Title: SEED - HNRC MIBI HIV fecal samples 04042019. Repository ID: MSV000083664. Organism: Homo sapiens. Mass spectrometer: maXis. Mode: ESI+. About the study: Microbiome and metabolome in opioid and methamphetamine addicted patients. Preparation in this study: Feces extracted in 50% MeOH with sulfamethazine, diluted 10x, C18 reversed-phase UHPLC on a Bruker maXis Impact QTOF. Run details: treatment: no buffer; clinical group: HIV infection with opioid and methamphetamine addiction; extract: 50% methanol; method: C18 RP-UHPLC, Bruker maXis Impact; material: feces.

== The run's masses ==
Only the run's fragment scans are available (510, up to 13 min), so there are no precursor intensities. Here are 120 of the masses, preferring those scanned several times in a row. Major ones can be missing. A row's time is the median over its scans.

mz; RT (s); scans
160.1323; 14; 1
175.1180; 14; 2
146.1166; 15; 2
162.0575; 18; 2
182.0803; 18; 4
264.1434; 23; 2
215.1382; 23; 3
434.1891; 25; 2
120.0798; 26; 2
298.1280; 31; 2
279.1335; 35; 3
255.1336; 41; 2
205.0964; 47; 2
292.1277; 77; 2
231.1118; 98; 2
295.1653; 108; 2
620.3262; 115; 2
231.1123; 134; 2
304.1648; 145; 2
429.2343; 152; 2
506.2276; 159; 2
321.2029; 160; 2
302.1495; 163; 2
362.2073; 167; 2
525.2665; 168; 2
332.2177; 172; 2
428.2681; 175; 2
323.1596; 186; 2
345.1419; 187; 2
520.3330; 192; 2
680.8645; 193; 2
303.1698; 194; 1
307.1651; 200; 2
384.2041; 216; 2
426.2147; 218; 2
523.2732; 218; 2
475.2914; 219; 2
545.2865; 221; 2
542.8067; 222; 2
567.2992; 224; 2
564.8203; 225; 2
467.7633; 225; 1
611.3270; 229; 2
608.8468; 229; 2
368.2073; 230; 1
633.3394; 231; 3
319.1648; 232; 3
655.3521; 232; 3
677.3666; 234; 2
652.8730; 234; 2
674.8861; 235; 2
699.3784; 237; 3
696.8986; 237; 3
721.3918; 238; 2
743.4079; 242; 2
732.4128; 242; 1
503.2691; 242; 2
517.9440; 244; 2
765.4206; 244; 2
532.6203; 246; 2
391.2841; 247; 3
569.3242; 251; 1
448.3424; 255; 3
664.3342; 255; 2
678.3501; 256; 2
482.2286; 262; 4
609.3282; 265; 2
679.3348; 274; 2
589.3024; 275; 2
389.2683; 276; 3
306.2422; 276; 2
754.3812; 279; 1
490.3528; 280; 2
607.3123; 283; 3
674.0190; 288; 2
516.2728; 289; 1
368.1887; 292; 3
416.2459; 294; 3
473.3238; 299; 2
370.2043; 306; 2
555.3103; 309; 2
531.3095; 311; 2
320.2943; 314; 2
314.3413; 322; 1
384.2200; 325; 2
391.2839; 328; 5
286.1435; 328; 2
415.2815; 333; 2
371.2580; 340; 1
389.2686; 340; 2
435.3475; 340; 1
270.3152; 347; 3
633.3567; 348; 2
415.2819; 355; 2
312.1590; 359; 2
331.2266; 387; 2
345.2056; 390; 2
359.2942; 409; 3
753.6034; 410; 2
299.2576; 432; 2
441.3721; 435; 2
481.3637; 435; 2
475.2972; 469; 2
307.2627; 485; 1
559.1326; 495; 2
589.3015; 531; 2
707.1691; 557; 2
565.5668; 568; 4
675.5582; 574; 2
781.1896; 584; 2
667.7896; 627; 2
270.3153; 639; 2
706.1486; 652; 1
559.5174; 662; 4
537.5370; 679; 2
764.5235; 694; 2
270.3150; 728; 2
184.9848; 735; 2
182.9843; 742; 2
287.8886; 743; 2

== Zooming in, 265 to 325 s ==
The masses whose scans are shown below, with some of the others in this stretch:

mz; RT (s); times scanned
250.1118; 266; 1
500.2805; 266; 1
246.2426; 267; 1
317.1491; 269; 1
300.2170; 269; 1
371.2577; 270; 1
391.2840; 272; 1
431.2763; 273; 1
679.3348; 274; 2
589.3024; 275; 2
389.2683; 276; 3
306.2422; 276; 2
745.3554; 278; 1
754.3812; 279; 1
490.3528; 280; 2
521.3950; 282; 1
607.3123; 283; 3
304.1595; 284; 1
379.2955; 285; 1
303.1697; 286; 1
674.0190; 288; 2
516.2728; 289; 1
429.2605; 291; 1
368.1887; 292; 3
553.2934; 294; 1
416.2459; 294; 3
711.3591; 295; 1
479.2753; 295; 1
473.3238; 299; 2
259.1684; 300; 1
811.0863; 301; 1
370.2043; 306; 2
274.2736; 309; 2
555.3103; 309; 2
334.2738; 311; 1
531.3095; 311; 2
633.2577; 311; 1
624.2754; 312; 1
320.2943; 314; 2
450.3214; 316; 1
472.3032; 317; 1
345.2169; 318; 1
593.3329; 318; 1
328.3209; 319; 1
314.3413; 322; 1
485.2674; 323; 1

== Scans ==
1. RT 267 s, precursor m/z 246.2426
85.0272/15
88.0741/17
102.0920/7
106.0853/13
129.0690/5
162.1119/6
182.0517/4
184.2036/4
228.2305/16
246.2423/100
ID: The ion is C14H32NO2+.

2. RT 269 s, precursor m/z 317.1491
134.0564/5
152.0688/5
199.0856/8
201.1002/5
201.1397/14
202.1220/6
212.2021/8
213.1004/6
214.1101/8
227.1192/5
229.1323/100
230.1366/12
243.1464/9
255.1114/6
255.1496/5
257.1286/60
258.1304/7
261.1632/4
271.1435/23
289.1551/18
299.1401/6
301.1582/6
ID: Ion formula probably C17H21N2O4+. This spectrum alone may not be enough to confirm it.
Peaks:
- m/z 152.0688 C8H10NO2+
- m/z 199.0856 C12H11N2O+
- m/z 201.1002 C12H13N2O+
- m/z 202.1220 C13H16NO+
- m/z 213.1004 C13H13N2O+
- m/z 229.1323 C14H17N2O+ loss of C3H4O3
- m/z 255.1114 C15H15N2O2+ loss of C2H6O2
- m/z 271.1435 C16H19N2O2+ loss of CH2O2

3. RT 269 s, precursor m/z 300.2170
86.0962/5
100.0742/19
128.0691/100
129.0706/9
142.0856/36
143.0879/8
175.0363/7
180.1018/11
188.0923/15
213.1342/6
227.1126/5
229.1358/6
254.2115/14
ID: Mass differences fit CH2O2 to 254.2115. Formula candidates: C16H30NO4+, score 0.79. If right, neutral C16H29NO4, [M+H]+. If C16H30NO4+: fragments: 142.0856 C7H12NO2+, 128.0691 C6H10NO2+, 100.0742 C5H10NO+, 86.0962 C5H12N+. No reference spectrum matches.

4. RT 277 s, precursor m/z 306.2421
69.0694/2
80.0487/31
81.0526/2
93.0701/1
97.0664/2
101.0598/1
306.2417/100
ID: The ion is C19H32NO2+.
Peaks:
- m/z 69.0694 C5H9+
- m/z 80.0487 C5H6N+
- m/z 93.0701 C7H9+
- m/z 101.0598 C5H9O2+
- m/z 306.2417 C19H32NO2+ (precursor)

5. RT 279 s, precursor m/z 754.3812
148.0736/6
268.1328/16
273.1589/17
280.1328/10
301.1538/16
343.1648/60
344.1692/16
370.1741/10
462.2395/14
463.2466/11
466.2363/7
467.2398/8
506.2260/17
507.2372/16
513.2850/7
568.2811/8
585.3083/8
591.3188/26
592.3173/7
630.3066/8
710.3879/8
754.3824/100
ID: Mass differences fit CO2 to 710.3879. No formula scored well. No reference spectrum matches.

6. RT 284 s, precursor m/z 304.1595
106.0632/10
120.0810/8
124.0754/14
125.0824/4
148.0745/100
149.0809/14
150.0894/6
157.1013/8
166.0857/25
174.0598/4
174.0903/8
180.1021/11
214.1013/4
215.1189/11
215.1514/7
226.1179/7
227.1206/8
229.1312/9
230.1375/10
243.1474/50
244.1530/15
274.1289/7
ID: No formula scored well. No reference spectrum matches.

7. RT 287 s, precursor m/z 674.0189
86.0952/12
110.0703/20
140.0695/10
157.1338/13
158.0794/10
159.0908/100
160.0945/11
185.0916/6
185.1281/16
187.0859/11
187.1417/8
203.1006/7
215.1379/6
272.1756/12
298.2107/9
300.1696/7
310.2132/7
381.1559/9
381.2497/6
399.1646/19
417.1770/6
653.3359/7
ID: Fragments with one fitting formula: 159.0908 C10H11N2+, 110.0703 C5H8N3+, 86.0952 C5H12N+. Commonly read as 159.0908 (tryptophan immonium), 110.0703 (histidine immonium), though other structures fit. No formula scored well. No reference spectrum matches.

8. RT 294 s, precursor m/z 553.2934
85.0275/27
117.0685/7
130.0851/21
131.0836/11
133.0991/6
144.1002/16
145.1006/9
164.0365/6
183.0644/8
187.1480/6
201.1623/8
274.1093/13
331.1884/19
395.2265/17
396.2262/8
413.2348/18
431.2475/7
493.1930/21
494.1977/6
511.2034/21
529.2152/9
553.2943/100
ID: Fragments with one fitting formula: 145.1006 C11H13+, 117.0685 C9H9+, 85.0275 C4H5O2+. No formula scored well. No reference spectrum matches.

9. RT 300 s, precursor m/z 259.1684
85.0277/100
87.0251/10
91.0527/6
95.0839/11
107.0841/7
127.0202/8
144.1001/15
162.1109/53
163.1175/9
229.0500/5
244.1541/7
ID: Fragments with one fitting formula: 107.0841 C8H11+, 85.0277 C4H5O2+. No formula scored well. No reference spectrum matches.

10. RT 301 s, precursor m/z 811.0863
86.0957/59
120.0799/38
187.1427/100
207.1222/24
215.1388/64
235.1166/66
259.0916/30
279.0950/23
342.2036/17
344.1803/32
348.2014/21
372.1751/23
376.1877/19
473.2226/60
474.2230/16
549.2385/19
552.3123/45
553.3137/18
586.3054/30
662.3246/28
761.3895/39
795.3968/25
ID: Fragments with one fitting formula: 120.0799 C8H10N+, 86.0957 C5H12N+. Commonly read as 120.0799 (phenylalanine immonium), 86.0957 (leucine or isoleucine immonium), though other structures fit. No formula scored well. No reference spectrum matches.

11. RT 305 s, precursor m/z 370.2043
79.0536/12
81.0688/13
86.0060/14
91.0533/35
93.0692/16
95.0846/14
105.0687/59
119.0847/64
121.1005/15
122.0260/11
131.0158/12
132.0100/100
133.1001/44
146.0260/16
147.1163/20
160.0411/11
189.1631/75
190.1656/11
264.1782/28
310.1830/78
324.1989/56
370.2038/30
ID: Likely formula C19H31NO4S ([M+H]+, ion C19H32NO4S+).
Peaks:
- m/z 79.0536 C6H7+
- m/z 81.0688 C6H9+
- m/z 86.0060 C3H4NS+
- m/z 91.0533 C7H7+
- m/z 93.0692 C7H9+
- m/z 95.0846 C7H11+
- m/z 105.0687 C8H9+
- m/z 119.0847 C9H11+
- m/z 121.1005 C9H13+
- m/z 122.0260 C3H8NO2S+
- m/z 131.0158 C5H7O2S+
- m/z 132.0100 C4H6NO2S+
- m/z 133.1001 C10H13+
- m/z 146.0260 C5H8NO2S+
- m/z 147.1163 C11H15+
- m/z 160.0411 C6H10NO2S+
- m/z 189.1631 C14H21+
- m/z 310.1830 C17H28NO2S+ loss of C2H4O2
- m/z 324.1989 C18H30NO2S+ loss of CH2O2
- m/z 370.2038 C19H32NO4S+ (precursor)

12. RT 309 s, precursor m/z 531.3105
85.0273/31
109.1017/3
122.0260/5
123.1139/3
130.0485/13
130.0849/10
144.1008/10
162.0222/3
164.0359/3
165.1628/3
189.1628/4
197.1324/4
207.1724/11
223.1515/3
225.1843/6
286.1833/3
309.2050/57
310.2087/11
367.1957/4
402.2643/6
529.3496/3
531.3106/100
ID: Mass differences fit C5H7NO3 to 402.2643. Fragments with one fitting formula: 165.1628 C12H21+, 130.0485 C5H8NO3+, 85.0273 C4H5O2+. No formula scored well. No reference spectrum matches.

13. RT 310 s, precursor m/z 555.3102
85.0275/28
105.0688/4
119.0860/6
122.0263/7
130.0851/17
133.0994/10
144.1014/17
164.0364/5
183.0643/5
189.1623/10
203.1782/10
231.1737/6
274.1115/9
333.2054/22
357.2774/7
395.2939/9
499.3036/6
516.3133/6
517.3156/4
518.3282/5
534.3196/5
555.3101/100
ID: Fragments with one fitting formula: 144.1014 C7H14NO2+, 105.0688 C8H9+, 85.0275 C4H5O2+. No formula scored well. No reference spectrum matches.

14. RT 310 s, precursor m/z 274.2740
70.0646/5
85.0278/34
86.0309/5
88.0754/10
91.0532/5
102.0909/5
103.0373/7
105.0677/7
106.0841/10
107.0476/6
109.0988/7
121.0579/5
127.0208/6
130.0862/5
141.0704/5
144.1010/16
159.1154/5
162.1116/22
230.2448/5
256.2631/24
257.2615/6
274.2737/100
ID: The ion is C16H36NO2+.

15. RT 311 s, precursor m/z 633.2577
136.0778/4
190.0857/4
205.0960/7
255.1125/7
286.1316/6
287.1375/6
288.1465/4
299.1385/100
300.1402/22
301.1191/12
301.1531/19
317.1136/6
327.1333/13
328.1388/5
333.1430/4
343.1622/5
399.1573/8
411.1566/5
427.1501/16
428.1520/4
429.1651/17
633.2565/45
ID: Ion formula probably C33H37N4O9+.
Peaks:
- m/z 205.0960 C11H13N2O2+
- m/z 255.1125 C15H15N2O2+
- m/z 286.1316 C19H16N3+
- m/z 287.1375 C16H19N2O3+
- m/z 288.1465 C19H18N3+
- m/z 299.1385 C17H19N2O3+
- m/z 301.1531 C17H21N2O3+
- m/z 327.1333 C18H19N2O4+
- m/z 343.1622 C19H23N2O4+
- m/z 399.1573 C26H23O4+
- m/z 411.1566 C27H23O4+
- m/z 633.2565 C33H37N4O9+ (precursor)

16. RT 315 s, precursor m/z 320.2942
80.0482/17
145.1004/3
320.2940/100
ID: Likely formula C21H38NO ([M]+, ion C21H38NO+). Likely class: Pyridines and derivatives. This scan alone may not settle the call.
Peaks:
- m/z 80.0482 C5H6N+
- m/z 145.1004 C11H13+
- m/z 320.2940 C21H38NO+ (precursor)
Ranked candidates for C21H38NO [M]+:
- 16-pyridin-1-ium-1-ylhexadecan-1-ol, OCCCCCCCCCCCCCCCC[n+]1ccccc1, p=15%
- other, p=85%

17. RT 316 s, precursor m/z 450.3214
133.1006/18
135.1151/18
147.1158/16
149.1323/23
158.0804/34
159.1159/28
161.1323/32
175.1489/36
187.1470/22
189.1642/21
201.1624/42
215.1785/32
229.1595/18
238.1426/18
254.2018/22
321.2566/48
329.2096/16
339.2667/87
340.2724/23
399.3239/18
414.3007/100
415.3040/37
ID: The ion is C26H44NO5+.
Peaks:
- m/z 133.1006 C10H13+
- m/z 135.1151 C10H15+
- m/z 147.1158 C11H15+
- m/z 149.1323 C11H17+
- m/z 158.0804 C7H12NO3+
- m/z 159.1159 C12H15+
- m/z 161.1323 C12H17+
- m/z 187.1470 C14H19+
- m/z 201.1624 C15H21+
- m/z 215.1785 C16H23+
- m/z 238.1426 C13H20NO3+
- m/z 254.2018 C19H26+•
- m/z 321.2566 C24H33+
- m/z 339.2667 C24H35O+

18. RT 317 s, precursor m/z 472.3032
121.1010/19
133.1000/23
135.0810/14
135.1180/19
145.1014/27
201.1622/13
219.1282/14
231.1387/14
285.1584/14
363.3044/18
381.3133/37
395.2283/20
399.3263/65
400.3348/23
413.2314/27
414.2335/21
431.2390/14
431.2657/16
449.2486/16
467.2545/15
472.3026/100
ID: The ion is C26H43NNaO5+. This scan alone may not settle the call.

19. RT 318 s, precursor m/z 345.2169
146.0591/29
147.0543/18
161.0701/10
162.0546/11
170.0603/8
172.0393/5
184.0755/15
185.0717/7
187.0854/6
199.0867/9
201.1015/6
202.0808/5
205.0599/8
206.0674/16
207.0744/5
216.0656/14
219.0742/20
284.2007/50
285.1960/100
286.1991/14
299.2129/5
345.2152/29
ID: Likely formula C20H28N2O3 ([M+H]+, ion C20H29N2O3+).

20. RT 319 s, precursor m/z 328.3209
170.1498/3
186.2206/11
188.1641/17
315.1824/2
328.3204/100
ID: Likely formula C20H42NO2 ([M]+, ion C20H42NO2+).
Peaks:
- m/z 186.2206 C12H28N+
- m/z 188.1641 C10H22NO2+
- m/z 328.3204 C20H42NO2+ (precursor)
Ranked candidates for C20H41NO2 [M]+:
- 8-[decyl(dimethyl)azaniumyl]octanoate, CCCCCCCCCC[N+](C)(C)CCCCCCCC(=O)[O-], p=18%
- other, p=82%

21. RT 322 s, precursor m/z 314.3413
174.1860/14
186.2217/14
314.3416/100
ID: Ion formula probably C20H44NO+.

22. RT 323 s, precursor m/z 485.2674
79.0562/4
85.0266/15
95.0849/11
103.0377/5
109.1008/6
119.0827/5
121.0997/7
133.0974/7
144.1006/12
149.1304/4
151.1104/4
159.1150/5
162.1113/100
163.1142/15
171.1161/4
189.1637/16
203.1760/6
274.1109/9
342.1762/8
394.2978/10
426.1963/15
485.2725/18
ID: Fragments with one fitting formula: 121.0997 C9H13+, 109.1008 C8H13+, 95.0849 C7H11+. No formula scored well. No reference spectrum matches.

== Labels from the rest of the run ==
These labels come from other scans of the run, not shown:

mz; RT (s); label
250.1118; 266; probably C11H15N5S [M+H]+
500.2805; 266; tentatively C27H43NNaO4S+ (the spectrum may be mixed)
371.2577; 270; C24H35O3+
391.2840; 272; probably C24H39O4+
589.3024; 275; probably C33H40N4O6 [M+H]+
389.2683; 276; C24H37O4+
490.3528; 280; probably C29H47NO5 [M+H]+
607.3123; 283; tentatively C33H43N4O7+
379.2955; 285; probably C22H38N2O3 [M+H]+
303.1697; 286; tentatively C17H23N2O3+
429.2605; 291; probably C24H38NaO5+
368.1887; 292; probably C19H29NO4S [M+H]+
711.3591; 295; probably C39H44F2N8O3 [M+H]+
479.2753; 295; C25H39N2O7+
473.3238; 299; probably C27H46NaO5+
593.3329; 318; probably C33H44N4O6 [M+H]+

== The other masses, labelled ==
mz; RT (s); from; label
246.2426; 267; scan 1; probably C14H32NO2+
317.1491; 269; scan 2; tentatively C17H21N2O4+
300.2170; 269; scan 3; no label
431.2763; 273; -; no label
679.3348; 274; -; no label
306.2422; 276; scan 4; C19H32NO2+
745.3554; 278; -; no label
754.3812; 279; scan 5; no label
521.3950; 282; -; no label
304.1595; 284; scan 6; no label
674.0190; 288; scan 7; no label
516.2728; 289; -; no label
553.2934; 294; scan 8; no label
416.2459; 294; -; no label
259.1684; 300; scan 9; no label
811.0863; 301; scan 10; no label
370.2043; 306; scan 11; probably C19H31NO4S [M+H]+
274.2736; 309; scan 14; probably C16H36NO2+
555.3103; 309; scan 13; no label
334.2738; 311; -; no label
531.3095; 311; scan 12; no label
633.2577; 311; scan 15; tentatively C33H37N4O9+
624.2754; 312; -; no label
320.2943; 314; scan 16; probably C21H38NO [M]+
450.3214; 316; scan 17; C26H44NO5+
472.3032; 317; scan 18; probably C26H43NNaO5+
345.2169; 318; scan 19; probably C20H28N2O3 [M+H]+
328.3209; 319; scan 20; probably C20H42NO2 [M]+
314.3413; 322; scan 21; tentatively C20H44NO+
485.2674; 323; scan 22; no label